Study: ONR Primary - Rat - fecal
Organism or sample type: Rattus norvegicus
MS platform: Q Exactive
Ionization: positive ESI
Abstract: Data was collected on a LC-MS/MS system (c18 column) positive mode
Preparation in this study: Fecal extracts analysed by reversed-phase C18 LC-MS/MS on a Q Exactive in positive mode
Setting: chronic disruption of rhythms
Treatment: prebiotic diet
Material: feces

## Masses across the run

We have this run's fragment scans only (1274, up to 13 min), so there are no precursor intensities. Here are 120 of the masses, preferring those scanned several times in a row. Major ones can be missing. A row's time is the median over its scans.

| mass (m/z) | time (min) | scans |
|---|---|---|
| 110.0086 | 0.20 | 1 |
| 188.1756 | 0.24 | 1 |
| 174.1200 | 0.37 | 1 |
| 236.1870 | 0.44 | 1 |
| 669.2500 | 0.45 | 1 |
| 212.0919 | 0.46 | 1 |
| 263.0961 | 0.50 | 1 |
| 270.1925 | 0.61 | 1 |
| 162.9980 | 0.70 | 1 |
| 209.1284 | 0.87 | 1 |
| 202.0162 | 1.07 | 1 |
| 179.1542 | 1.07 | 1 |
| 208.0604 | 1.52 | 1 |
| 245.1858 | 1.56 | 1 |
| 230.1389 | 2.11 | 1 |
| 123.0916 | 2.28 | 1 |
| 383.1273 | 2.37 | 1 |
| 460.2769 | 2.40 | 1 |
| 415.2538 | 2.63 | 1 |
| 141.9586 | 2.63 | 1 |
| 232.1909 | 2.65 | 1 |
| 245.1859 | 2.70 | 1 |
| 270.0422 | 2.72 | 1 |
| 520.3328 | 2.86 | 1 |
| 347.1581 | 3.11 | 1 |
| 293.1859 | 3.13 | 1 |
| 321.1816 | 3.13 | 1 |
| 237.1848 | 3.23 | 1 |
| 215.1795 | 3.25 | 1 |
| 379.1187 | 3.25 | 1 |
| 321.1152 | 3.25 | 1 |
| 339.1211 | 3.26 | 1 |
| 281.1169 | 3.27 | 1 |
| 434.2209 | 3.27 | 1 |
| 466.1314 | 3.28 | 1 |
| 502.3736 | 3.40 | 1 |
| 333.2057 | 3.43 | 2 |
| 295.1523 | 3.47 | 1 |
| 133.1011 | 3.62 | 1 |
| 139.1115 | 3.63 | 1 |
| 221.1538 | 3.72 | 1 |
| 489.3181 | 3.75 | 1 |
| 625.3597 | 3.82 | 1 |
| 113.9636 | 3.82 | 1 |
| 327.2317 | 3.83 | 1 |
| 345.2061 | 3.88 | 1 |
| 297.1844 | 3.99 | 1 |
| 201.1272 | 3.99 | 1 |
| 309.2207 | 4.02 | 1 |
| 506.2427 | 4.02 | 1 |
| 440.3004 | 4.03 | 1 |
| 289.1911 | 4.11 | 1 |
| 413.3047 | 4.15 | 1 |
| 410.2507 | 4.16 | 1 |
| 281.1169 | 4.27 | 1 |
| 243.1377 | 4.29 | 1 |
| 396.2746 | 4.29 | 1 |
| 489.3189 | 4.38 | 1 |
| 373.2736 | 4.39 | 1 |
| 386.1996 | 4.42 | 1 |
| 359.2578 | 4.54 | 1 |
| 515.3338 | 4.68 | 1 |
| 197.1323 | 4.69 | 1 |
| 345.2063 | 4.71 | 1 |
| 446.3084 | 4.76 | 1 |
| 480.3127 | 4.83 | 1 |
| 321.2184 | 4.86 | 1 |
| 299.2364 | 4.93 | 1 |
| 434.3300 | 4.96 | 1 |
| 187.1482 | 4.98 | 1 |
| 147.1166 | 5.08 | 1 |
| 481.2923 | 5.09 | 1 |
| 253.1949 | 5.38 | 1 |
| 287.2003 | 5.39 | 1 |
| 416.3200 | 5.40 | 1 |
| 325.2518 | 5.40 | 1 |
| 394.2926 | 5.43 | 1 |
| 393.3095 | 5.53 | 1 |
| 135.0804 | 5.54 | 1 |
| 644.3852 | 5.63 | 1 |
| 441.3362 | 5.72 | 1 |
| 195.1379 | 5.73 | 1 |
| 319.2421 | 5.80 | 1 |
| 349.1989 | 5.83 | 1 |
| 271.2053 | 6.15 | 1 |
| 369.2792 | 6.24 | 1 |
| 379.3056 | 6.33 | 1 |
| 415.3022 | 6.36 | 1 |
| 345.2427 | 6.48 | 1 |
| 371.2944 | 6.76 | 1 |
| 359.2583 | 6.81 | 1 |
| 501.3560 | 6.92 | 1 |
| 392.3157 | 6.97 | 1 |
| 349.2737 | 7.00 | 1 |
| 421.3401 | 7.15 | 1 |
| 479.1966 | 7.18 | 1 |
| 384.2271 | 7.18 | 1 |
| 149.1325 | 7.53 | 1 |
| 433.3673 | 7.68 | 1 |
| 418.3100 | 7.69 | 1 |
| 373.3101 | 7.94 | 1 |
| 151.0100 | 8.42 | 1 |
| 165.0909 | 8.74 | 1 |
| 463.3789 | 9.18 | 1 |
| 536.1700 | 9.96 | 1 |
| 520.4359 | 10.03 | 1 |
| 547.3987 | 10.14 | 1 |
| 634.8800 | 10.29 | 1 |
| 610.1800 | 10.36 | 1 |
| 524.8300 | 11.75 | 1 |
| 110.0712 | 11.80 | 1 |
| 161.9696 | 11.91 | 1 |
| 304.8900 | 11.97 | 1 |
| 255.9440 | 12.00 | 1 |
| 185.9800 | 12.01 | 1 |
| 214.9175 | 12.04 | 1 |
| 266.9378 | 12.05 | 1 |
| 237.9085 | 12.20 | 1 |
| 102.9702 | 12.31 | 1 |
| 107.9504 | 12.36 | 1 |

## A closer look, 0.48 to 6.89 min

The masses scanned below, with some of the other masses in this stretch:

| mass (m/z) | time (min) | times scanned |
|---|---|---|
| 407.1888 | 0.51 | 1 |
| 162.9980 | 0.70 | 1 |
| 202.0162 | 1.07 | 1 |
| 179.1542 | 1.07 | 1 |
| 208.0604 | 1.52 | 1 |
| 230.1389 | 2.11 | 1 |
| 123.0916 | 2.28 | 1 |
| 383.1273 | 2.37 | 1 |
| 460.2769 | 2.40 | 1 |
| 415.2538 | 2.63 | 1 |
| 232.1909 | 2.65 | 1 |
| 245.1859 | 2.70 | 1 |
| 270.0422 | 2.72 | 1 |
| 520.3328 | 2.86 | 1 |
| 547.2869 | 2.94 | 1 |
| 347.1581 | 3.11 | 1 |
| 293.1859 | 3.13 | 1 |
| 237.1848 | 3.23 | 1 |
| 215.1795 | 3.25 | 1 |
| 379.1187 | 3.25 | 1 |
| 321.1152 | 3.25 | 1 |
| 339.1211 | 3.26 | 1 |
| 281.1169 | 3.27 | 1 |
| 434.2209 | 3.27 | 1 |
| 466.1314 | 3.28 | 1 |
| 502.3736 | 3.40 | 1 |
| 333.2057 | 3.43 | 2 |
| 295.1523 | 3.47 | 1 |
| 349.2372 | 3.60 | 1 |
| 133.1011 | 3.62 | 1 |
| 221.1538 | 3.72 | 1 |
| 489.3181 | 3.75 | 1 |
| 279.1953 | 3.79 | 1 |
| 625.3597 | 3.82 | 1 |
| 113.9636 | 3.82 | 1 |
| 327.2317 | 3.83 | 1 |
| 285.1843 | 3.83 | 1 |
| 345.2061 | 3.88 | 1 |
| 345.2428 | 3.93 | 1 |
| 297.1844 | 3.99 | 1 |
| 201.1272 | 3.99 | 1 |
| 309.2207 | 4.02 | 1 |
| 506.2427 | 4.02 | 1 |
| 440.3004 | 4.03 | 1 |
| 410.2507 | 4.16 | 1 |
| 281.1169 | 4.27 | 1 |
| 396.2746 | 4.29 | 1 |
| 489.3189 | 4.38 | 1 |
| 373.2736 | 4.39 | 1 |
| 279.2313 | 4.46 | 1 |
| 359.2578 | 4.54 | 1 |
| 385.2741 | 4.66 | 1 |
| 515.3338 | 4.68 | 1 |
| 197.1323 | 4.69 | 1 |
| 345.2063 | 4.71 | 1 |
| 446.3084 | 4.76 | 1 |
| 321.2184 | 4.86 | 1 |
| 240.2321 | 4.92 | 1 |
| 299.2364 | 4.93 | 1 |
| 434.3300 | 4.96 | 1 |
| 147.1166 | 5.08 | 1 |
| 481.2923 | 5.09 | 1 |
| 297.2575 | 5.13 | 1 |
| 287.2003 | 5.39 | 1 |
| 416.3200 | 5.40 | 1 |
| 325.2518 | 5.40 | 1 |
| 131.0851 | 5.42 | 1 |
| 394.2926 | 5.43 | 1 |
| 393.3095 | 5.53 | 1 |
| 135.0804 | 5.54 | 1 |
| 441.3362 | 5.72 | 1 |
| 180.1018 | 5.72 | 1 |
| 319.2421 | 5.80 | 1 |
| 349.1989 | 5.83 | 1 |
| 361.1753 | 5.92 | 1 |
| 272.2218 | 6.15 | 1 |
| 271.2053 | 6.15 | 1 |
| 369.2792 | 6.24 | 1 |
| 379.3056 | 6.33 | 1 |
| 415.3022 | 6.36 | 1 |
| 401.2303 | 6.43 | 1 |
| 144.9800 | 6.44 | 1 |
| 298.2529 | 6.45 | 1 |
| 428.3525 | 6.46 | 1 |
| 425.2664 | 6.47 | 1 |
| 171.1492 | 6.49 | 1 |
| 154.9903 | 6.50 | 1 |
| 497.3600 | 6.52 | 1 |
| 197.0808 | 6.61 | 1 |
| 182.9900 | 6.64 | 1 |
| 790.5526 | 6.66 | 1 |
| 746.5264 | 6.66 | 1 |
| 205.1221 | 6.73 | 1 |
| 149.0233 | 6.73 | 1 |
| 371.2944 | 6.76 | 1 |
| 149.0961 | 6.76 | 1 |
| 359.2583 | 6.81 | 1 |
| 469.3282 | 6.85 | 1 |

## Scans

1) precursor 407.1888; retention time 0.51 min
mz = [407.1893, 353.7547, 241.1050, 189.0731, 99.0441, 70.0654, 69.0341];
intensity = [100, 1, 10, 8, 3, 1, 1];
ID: Small ions: 99.0441 C5H7O2+, 70.0654 C4H8N+, 69.0341 C4H5O+. No confident formula. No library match.

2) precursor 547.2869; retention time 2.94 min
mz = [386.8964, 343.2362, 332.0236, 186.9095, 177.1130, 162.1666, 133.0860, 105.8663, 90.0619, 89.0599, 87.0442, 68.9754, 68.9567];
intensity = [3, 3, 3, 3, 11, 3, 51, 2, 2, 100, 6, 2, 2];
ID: Small ions: 133.0860 C6H13O3+, 89.0599 C4H9O2+, 87.0442 C4H7O2+. Often a marker: 133.0860 (polyethylene glycol unit), 89.0599 (polyethylene glycol unit); isomers are possible. Candidate ion formulas, none certain: C28H44NaO9+ 0.37. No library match.

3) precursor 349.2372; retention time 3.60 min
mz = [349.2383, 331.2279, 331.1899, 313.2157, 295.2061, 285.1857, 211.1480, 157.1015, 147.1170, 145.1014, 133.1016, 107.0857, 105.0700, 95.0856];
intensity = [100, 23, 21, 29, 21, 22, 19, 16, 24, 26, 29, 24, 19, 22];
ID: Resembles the [M+H]+ spectrum of pregnenolone (CC(=O)C1CCC2C3CC=C4CC(O)CCC4(C)C3CCC12C, m/z 317.2475); the precursor differs by +O2. Likely C21H32O4, observed as [M+H]+. The scaffold is a hypothesis.
Annotated peaks: 349.2383 C21H33O4+ precursor | 331.2279 C21H31O3+ (loss of H2O) | 313.2157 C21H29O2+ (loss of 2 H2O) | 157.1015 C12H13+ | 147.1170 C11H15+ | 145.1014 C11H13+ | 133.1016 C10H13+ | 107.0857 C8H11+ | 105.0700 C8H9+ | 95.0856 C7H11+

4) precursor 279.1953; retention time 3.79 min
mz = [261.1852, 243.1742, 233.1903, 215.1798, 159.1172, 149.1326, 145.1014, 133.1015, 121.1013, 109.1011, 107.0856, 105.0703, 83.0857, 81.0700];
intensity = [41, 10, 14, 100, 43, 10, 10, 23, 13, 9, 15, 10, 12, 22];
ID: Level 3: related to the [M+H-H2O]+ ion of 12,15-dihydroxy-7-methyl-8-oxabicyclo[11.3.0]hexadeca-2,10-dien-9-one, CC1CCCC=CC2CC(O)CC2C(O)C=CC(=O)O1, with +CH4 (+16.0313 Da). Ion formula C17H27O3+. The link is tentative.
Annotated peaks: 261.1852 C17H25O2+ (loss of H2O) | 243.1742 C17H23O+ (loss of 2 H2O) | 233.1903 C16H25O+ (loss of CH2O2) | 215.1798 C16H23+ (loss of CH2O2 + H2O) | 159.1172 C12H15+ | 149.1326 C11H17+ | 145.1014 C11H13+ | 133.1015 C10H13+ | 121.1013 C9H13+ | 109.1011 C8H13+ | 107.0856 C8H11+ | 105.0703 C8H9+ | 83.0857 C6H11+ | 81.0700 C6H9+

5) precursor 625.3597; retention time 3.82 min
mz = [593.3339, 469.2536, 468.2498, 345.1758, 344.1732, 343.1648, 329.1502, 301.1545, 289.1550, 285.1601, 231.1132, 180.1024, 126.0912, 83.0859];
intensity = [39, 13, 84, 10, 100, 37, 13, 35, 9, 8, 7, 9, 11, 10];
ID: Likely formula C34H48N4O7 ([M+H]+, ion C34H49N4O7+). (p = 0.98).
Annotated peaks: 593.3339 C33H45N4O6+ (loss of CH4O) | 468.2498 C26H34N3O5+ | 344.1732 C19H24N2O4+• | 343.1648 C19H23N2O4+ | 329.1502 C18H21N2O4+ | 301.1545 C17H21N2O3+ | 289.1550 C16H21N2O3+ | 285.1601 C17H21N2O2+ | 231.1132 C13H15N2O2+ | 180.1024 C10H14NO2+ | 126.0912 C7H12NO+ | 83.0859 C6H11+

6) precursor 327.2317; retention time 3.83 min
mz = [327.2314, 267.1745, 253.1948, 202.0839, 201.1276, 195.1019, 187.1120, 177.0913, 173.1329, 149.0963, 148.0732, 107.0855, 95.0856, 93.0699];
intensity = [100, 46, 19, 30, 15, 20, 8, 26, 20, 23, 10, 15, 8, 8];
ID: Composition C22H31O2+; not identified further. (p = 0.97).
Annotated peaks: 327.2314 C22H31O2+ precursor | 267.1745 C19H23O+ (loss of C3H8O) | 253.1948 C19H25+ (loss of C3H6O2) | 201.1276 C14H17O+ | 187.1120 C13H15O+ | 177.0913 C11H13O2+ | 173.1329 C13H17+ | 149.0963 C10H13O+ | 107.0855 C8H11+ | 95.0856 C7H11+ | 93.0699 C7H9+

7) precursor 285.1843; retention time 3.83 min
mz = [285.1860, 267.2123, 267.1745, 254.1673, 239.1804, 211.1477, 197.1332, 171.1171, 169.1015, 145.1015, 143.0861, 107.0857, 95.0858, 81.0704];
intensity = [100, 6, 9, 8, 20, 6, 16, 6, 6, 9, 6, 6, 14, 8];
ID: Composition C19H25O2+; not identified further. (p = 1.00).
Annotated peaks: 285.1860 C19H25O2+ precursor | 267.1745 C19H23O+ (loss of H2O) | 254.1673 C18H22O+• | 239.1804 C18H23+ (loss of CH2O2) | 211.1477 C16H19+ (loss of C3H6O2) | 197.1332 C15H17+ (loss of C4H8O2) | 171.1171 C13H15+ | 169.1015 C13H13+ | 145.1015 C11H13+ | 143.0861 C11H11+ | 107.0857 C8H11+ | 95.0858 C7H11+ | 81.0704 C6H9+

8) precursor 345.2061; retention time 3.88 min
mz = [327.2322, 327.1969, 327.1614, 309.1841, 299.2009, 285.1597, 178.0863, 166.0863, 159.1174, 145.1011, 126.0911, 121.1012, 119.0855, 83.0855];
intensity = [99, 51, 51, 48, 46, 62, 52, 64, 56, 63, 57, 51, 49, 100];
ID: Composition C21H29O4+; not identified further. (p = 0.99).
Annotated peaks: 327.1969 C21H27O3+ (loss of H2O) | 309.1841 C21H25O2+ (loss of 2 H2O) | 299.2009 C20H27O2+ (loss of CH2O2) | 159.1174 C12H15+ | 145.1011 C11H13+ | 121.1012 C9H13+ | 119.0855 C9H11+ | 83.0855 C6H11+

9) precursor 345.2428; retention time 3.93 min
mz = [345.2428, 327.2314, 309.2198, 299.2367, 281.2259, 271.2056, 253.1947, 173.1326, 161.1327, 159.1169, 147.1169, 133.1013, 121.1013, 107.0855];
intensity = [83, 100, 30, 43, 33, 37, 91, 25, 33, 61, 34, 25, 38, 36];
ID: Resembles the [M+H-2H2O]+ spectrum of 3-alpha-7-beta-12-keto (CC(CCC(=O)O)C1CCC2C3C(O)CC4CC(O)CCC4(C)C3CC(=O)C12C, m/z 371.2581); the precursor differs by -C2H2. Ion formula C22H33O3+. The scaffold is a hypothesis.
Annotated peaks: 345.2428 C22H33O3+ precursor | 327.2314 C22H31O2+ (loss of H2O) | 299.2367 C21H31O+ (loss of CH2O2) | 281.2259 C21H29+ (loss of CH2O2 + H2O) | 253.1947 C19H25+ (loss of C3H8O3) | 173.1326 C13H17+ | 161.1327 C12H17+ | 159.1169 C12H15+ | 147.1169 C11H15+ | 133.1013 C10H13+ | 121.1013 C9H13+ | 107.0855 C8H11+

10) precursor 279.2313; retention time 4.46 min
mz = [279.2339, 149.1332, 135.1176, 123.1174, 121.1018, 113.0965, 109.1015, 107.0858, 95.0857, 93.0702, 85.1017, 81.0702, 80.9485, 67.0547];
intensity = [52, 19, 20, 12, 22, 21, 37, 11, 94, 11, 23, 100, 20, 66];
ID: Candidate ion formulas, none certain: C18H31O2+ 0.91. Assuming C18H31O2+: fragments: 149.1332 C11H17+, 135.1176 C10H15+, 123.1174 C9H15+, 121.1018 C9H13+, 113.0965 C7H13O+, 109.1015 C8H13+, 107.0858 C8H11+, 95.0857 C7H11+, 93.0702 C7H9+, 85.1017 C6H13+, 81.0702 C6H9+, 67.0547 C5H7+. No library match.

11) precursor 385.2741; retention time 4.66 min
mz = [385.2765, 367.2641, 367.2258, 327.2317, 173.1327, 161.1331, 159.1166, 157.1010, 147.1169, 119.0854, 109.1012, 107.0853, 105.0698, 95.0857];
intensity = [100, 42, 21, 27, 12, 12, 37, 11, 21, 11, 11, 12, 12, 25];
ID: Composition C25H37O3+; not identified further. (p = 1.00). Likely class: Steroids and steroid derivatives.
Annotated peaks: 385.2765 C25H37O3+ precursor | 367.2641 C25H35O2+ (loss of H2O) | 327.2317 C22H31O2+ (loss of C3H6O) | 173.1327 C13H17+ | 161.1331 C12H17+ | 159.1166 C12H15+ | 157.1010 C12H13+ | 147.1169 C11H15+ | 119.0854 C9H11+ | 109.1012 C8H13+ | 107.0853 C8H11+ | 105.0698 C8H9+ | 95.0857 C7H11+

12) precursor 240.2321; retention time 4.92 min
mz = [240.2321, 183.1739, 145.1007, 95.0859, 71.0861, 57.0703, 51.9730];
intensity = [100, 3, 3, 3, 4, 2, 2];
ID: Composition C15H30NO+; not identified further. (p = 0.95).
Annotated peaks: 240.2321 C15H30NO+ precursor | 183.1739 C12H23O+ (loss of C3H7N) | 95.0859 C7H11+ | 71.0861 C5H11+ | 57.0703 C4H9+

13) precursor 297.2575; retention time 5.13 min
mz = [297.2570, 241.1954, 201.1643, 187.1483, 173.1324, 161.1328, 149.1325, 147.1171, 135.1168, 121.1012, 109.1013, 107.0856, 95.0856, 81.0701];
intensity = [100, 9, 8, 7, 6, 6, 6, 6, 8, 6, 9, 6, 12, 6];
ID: Composition C22H33+; not identified further. (p = 0.94).
Annotated peaks: 297.2570 C22H33+ precursor | 241.1954 C18H25+ (loss of C4H8) | 201.1643 C15H21+ (loss of C7H12) | 187.1483 C14H19+ | 173.1324 C13H17+ | 161.1328 C12H17+ | 149.1325 C11H17+ | 147.1171 C11H15+ | 135.1168 C10H15+ | 121.1012 C9H13+ | 109.1013 C8H13+ | 107.0856 C8H11+ | 95.0856 C7H11+ | 81.0701 C6H9+

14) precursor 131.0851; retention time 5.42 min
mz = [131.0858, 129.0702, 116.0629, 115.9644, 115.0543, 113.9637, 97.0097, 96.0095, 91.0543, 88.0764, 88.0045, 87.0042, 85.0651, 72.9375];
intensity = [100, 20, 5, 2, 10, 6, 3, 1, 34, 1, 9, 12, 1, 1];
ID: Composition C10H11+; not identified further. (p = 0.99).
Annotated peaks: 131.0858 C10H11+ precursor | 116.0629 C9H8+• | 115.0543 C9H7+ (loss of CH4) | 91.0543 C7H7+ (loss of C3H4)

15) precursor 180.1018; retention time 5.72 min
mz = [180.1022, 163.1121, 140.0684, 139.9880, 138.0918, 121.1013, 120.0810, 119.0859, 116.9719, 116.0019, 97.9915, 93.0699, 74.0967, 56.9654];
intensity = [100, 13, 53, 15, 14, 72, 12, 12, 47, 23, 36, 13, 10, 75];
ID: Tentative composition C10H14NO2+. Much of the strong signal is not assigned to this ion.

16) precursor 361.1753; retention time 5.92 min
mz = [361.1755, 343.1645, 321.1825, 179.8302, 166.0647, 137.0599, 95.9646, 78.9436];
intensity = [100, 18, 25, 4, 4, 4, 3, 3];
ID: C19H25N2O5+ fits the precursor's mass; [M+H]+ of C19H24N2O5. Structure not assigned.
Annotated peaks: 361.1755 C19H25N2O5+ precursor | 343.1645 C19H23N2O4+ (loss of H2O) | 166.0647 C12H8N+ | 137.0599 C8H9O2+

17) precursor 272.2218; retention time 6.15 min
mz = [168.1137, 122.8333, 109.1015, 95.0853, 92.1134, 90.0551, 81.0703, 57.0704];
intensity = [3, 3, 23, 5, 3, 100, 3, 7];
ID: [M+H]+ of C15H29NO3; probably 2-(dodecanoylamino)propanoic acid, CCCCCCCCCCCC(=O)NC(C)C(=O)O or a near isomer. (p = 0.81).
Annotated peaks: 109.1015 C8H13+ | 95.0853 C7H11+ | 90.0551 C3H8NO2+ | 57.0704 C4H9+
Candidates for C15H29NO3 [M+H]+, with the chance of each: 2-(dodecanoylamino)propanoic acid, CCCCCCCCCCCC(=O)NC(C)C(=O)O: 40% | N-Dodecanoyl-N-methylglycine, CCCCCCCCCCCC(=O)N(C)CC(=O)O: 17% | other: 43%

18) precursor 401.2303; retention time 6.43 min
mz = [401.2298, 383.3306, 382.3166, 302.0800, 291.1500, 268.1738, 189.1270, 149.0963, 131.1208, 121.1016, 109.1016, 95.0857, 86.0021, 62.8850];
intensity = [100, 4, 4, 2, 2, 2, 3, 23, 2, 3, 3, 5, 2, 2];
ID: Tentative composition C22H34NaO5+. A better scan would help confirm this. (p = 0.80).
Annotated peaks: 401.2298 C22H34NaO5+ precursor | 189.1270 C13H17O+ | 149.0963 C10H13O+ | 121.1016 C9H13+ | 109.1016 C8H13+ | 95.0857 C7H11+

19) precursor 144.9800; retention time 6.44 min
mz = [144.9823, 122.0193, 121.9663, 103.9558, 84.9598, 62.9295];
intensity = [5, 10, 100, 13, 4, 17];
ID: Likely inorganic or metal-containing ion. (p = 0.80)

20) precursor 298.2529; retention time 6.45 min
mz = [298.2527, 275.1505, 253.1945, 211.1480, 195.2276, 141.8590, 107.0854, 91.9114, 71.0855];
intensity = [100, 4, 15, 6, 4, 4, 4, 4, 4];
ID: Composition C21H32N+; not identified further. (p = 0.92).
Annotated peaks: 298.2527 C21H32N+ precursor | 253.1945 C19H25+ (loss of C2H7N) | 211.1480 C16H19+ (loss of C5H13N) | 107.0854 C8H11+ | 71.0855 C5H11+

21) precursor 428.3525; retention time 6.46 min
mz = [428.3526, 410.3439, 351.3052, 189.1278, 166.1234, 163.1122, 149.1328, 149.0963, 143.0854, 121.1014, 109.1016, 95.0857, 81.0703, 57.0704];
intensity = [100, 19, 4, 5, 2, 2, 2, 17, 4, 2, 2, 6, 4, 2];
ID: Tentative composition C28H46NO2+. (p = 0.81).
Annotated peaks: 428.3526 C28H46NO2+ precursor | 351.3052 C26H39+ (loss of C2H7NO2) | 189.1278 C13H17O+ | 166.1234 C10H16NO+ | 163.1122 C11H15O+ | 149.1328 C11H17+ | 149.0963 C10H13O+ | 143.0854 C11H11+ | 121.1014 C9H13+ | 109.1016 C8H13+ | 95.0857 C7H11+ | 81.0703 C6H9+ | 57.0704 C4H9+

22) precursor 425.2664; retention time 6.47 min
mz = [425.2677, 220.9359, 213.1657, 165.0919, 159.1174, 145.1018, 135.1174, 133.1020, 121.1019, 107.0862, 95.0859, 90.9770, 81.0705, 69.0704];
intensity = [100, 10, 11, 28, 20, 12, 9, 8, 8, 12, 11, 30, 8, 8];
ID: Tentative composition C25H38NaO4+. Another ion of the same compound would help confirm this. (p = 0.79).
Annotated peaks: 425.2677 C25H38NaO4+ precursor | 165.0919 C10H13O2+ | 159.1174 C12H15+ | 145.1018 C11H13+ | 135.1174 C10H15+ | 133.1020 C10H13+ | 121.1019 C9H13+ | 107.0862 C8H11+ | 95.0859 C7H11+ | 81.0705 C6H9+ | 69.0704 C5H9+

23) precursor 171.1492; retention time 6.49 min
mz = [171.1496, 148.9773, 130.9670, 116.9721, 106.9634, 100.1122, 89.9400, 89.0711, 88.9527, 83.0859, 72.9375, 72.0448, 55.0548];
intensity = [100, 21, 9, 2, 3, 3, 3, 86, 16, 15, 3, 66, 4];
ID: [M+H]+ of C9H18N2O, probably 3-Cyclohexyl-1,1-dimethylurea, CN(C)C(=O)NC1CCCCC1. (p = 0.74).
Annotated peaks: 171.1496 C9H19N2O+ precursor | 89.0711 C3H9N2O+ (loss of C6H10) | 83.0859 C6H11+ (piece *C1CCCCC1) | 72.0448 C3H6NO+ (loss of C6H13N) | 55.0548 C4H7+
Candidates for C9H18N2O [M+H]+, with the chance of each: 3-Cyclohexyl-1,1-dimethylurea, CN(C)C(=O)NC1CCCCC1: 74% | other: 26%

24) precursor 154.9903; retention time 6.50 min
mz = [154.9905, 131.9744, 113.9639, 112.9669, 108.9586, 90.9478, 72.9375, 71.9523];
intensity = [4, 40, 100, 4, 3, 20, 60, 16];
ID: Likely inorganic or metal-containing ion. (p = 0.80)

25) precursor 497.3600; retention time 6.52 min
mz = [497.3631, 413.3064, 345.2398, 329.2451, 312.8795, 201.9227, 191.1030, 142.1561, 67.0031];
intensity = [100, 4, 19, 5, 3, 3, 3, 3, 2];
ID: Tentative composition C30H50NaO4+. (p = 0.60).
Annotated peaks: 497.3631 C30H50NaO4+ precursor | 413.3064 C27H41O3+ | 345.2398 C20H34NaO3+ | 329.2451 C20H34NaO2+
Candidates for C30H50O4 [M+Na]+, with the chance of each: Penidifarnesylin A, CC(C)=CCC(O)C(C)=CC(O)CC(C)=CCCC=C(C)CC(O)C=C(C)C(O)CC=C(C)C: 6% | CC(C)=CCCC(C)=CC(OC1(O)CC2CCC1(C)C2(C)C)OC1(O)CC2CCC1(C)C2(C)C: 5% | CC(C)=CC(O)CC(C)=CCCC(C)=CCCC1(C)C(CCCO)C(=C(C)C=O)CCC1(C)O: 3% | CC(C)=CCCC(C)=CC(O)CC(C)=CCCC1(C)C(CCCO)C(=C(C)C=O)CCC1(C)O: 3% | other: 83%

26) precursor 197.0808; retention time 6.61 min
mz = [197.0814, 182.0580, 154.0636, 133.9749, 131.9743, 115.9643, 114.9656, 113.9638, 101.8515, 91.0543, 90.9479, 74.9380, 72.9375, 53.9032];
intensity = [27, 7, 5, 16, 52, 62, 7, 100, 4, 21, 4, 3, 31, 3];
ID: Tentative composition C10H13O4+. A better scan would help confirm this. Much of the strong signal is not assigned to this ion.

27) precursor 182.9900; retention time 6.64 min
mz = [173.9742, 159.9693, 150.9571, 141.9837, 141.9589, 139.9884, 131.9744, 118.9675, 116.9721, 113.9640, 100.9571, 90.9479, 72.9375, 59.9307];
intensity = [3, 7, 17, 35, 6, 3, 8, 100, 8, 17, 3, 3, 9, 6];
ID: Likely inorganic or metal-containing ion. (p = 0.80)

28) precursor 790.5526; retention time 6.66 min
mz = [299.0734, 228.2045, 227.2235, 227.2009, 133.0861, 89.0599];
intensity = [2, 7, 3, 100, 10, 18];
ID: [M+NH4]+ of C38H76O15; probably CCCCCCCCCCCC(=O)OCCOCCOCCOCCOCCOCCOCCOCCOCCOCCOCCOCCOCCO or a near isomer. (p = 0.73).
Annotated peaks: 227.2009 C14H27O2+ | 133.0861 C6H13O3+ | 89.0599 C4H9O2+

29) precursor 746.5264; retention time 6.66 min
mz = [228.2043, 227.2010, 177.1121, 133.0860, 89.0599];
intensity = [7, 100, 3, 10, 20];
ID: [M+NH4]+ of C36H72O14; probably CCCCCCCCCCCC(=O)OCCOCCOCCOCCOCCOCCOCCOCCOCCOCCOCCOCCO or a near isomer. (p = 0.71). Likely class: Fatty Acyls.
Annotated peaks: 227.2010 C14H27O2+ | 133.0860 C6H13O3+ | 89.0599 C4H9O2+

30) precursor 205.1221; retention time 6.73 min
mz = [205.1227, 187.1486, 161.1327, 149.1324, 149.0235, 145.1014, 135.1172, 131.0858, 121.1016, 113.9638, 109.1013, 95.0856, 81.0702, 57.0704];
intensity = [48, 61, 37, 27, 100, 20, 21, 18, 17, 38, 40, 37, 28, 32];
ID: Tentative composition C13H17O2+. (p = 0.76).
Annotated peaks: 205.1227 C13H17O2+ precursor | 161.1327 C12H17+ (loss of CO2) | 149.1324 C11H17+ (loss of C2O2) | 145.1014 C11H13+ (loss of C2H4O2) | 135.1172 C10H15+ (loss of C3H2O2) | 131.0858 C10H11+ (loss of C3H6O2) | 121.1016 C9H13+ (loss of C4H4O2) | 109.1013 C8H13+ (loss of C5H4O2) | 95.0856 C7H11+ | 81.0702 C6H9+ | 57.0704 C4H9+

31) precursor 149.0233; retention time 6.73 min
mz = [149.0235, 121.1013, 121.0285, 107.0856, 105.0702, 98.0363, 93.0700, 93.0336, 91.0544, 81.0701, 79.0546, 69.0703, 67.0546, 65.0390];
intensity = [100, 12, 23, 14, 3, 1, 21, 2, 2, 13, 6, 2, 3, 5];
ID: Composition C8H5O3+; not identified further.

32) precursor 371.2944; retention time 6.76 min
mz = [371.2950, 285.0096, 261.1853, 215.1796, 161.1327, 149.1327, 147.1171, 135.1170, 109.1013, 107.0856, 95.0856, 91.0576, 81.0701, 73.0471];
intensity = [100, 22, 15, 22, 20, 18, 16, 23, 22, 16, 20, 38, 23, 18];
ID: Composition C25H39O2+; not identified further. (p = 1.00).
Annotated peaks: 371.2950 C25H39O2+ precursor | 261.1853 C17H25O2+ | 215.1796 C16H23+ | 161.1327 C12H17+ | 149.1327 C11H17+ | 147.1171 C11H15+ | 135.1170 C10H15+ | 109.1013 C8H13+ | 107.0856 C8H11+ | 95.0856 C7H11+ | 81.0701 C6H9+

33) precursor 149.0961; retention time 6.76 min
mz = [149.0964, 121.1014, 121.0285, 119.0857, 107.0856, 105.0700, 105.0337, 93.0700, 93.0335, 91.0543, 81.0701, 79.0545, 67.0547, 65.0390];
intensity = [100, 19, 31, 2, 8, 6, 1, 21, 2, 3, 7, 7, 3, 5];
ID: Composition C10H13O+; not identified further. (p = 1.00).
Annotated peaks: 149.0964 C10H13O+ precursor | 121.1014 C9H13+ (loss of CO) | 119.0857 C9H11+ (loss of CH2O) | 107.0856 C8H11+ (loss of C2H2O) | 105.0700 C8H9+ (loss of C2H4O) | 93.0700 C7H9+ (loss of C3H4O) | 93.0335 C6H5O+ (loss of C4H8) | 91.0543 C7H7+ (loss of C3H6O) | 81.0701 C6H9+ (loss of C4H4O) | 79.0545 C6H7+ (loss of C4H6O) | 67.0547 C5H7+ (loss of C5H6O) | 65.0390 C5H5+ (loss of C5H8O)
Candidates for C10H14O2 [M+H-H2O]+, with the chance of each: Perillic acid, C=C(C)C1CC=C(C(=O)O)CC1: 46% | other: 54%

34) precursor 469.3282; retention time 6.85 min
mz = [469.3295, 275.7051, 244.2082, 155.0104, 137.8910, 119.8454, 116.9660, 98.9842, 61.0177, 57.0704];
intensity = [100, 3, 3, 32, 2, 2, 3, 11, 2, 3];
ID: Composition C28H46NaO4+; not identified further. Another ion of the same compound would help confirm this. (p = 0.93).
Annotated peaks: 469.3295 C28H46NaO4+ precursor | 57.0704 C4H9+

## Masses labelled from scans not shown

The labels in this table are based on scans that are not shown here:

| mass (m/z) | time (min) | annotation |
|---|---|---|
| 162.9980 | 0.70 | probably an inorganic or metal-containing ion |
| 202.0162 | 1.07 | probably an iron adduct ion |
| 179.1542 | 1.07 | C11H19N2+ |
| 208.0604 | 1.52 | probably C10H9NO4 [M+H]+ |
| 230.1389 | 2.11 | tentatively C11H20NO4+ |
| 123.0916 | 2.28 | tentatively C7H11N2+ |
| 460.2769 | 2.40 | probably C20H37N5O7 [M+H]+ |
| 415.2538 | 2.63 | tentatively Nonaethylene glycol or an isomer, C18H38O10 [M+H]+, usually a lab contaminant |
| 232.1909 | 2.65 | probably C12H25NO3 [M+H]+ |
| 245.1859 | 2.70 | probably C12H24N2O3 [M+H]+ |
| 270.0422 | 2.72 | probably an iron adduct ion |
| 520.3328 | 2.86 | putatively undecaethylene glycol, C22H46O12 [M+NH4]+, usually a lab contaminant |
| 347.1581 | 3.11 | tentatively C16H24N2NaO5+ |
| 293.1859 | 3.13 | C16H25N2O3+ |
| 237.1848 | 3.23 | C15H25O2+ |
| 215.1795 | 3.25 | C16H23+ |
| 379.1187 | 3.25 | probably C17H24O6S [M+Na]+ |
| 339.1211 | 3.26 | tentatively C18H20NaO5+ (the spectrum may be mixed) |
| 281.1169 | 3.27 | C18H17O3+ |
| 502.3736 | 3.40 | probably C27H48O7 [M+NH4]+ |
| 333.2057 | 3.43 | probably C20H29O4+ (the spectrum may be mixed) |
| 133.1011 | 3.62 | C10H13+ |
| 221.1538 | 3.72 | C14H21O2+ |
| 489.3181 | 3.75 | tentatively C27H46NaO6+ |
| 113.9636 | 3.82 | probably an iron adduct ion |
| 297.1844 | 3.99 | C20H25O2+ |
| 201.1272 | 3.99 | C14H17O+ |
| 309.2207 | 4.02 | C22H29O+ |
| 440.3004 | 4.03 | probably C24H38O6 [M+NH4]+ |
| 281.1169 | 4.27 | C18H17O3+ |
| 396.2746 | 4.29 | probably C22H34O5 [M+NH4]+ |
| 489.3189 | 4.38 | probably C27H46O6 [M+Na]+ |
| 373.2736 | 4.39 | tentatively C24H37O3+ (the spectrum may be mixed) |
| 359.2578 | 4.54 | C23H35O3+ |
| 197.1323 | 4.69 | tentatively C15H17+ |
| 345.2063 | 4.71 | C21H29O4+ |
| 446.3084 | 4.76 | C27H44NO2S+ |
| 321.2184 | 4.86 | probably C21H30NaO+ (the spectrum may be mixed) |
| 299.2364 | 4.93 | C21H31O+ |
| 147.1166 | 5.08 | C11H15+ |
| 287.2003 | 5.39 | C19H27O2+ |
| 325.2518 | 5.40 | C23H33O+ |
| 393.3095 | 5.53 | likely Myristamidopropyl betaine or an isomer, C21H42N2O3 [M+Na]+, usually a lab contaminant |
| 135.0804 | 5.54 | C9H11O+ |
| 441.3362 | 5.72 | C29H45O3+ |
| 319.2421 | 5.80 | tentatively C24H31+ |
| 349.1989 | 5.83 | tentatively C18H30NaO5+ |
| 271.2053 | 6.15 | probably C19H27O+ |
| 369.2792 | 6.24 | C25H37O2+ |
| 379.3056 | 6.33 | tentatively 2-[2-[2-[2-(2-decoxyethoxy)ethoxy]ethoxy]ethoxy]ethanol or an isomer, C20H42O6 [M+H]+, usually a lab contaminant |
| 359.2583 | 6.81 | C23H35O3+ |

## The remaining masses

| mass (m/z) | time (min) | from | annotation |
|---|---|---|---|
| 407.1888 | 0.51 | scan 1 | unknown |
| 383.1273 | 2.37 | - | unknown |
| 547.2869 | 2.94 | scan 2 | unknown |
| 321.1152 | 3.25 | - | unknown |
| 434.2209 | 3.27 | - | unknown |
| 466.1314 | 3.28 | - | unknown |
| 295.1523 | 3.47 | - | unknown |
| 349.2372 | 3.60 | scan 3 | probably C21H32O4 [M+H]+ |
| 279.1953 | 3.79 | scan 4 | C17H27O3+ |
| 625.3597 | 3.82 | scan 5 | probably C34H48N4O7 [M+H]+ |
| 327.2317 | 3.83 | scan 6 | C22H31O2+ |
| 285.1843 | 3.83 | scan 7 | C19H25O2+ |
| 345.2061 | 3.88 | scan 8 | C21H29O4+ |
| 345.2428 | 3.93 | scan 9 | C22H33O3+ |
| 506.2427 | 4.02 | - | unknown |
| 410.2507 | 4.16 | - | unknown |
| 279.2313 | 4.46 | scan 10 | unknown |
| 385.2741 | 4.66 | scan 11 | C25H37O3+ |
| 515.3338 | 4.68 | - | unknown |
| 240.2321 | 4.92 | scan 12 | C15H30NO+ |
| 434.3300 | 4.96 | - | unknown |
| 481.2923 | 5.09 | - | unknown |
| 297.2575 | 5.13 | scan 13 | C22H33+ |
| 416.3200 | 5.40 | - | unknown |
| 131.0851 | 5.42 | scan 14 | C10H11+ |
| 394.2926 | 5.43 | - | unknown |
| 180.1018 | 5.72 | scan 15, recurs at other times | tentatively C10H14NO2+ (the spectrum may be mixed) (perhaps background, or a peak's tail) |
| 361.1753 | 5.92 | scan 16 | probably C19H24N2O5 [M+H]+ |
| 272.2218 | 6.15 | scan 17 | likely 2-(dodecanoylamino)propanoic acid or an isomer, C15H29NO3 [M+H]+ |
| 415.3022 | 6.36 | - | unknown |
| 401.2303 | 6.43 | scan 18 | tentatively C22H34NaO5+ |
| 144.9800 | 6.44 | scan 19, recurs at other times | probably an inorganic or metal-containing ion (perhaps background, or a peak's tail) |
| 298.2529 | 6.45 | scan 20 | C21H32N+ |
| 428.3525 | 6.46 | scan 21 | tentatively C28H46NO2+ |
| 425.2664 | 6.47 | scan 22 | tentatively C25H38NaO4+ |
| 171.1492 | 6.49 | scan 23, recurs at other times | likely 3-Cyclohexyl-1,1-dimethylurea, C9H18N2O [M+H]+ (perhaps background, or a peak's tail) |
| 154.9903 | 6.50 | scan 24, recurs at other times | probably an inorganic or metal-containing ion (perhaps background, or a peak's tail) |
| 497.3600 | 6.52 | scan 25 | tentatively C30H50NaO4+ |
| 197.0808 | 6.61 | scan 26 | tentatively C10H13O4+ (the spectrum may be mixed) |
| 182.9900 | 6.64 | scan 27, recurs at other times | probably an inorganic or metal-containing ion (perhaps background, or a peak's tail) |
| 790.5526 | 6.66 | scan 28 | likely CCCCCCCCCCCC(=O)OCCOCCOCCOCCOCCOCCOCCOCCOCCOCCOCCOCCOCCO or an isomer, C38H76O15 [M+NH4]+, usually a lab contaminant |
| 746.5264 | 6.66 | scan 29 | likely CCCCCCCCCCCC(=O)OCCOCCOCCOCCOCCOCCOCCOCCOCCOCCOCCOCCO or an isomer, C36H72O14 [M+NH4]+, usually a lab contaminant |
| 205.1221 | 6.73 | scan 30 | tentatively C13H17O2+ |
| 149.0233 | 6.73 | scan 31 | probably C8H5O3+ |
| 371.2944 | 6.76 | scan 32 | C25H39O2+ |
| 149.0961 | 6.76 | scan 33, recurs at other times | C10H13O+ (perhaps background, or a peak's tail) |
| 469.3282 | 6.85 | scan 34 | probably C28H46NaO4+ |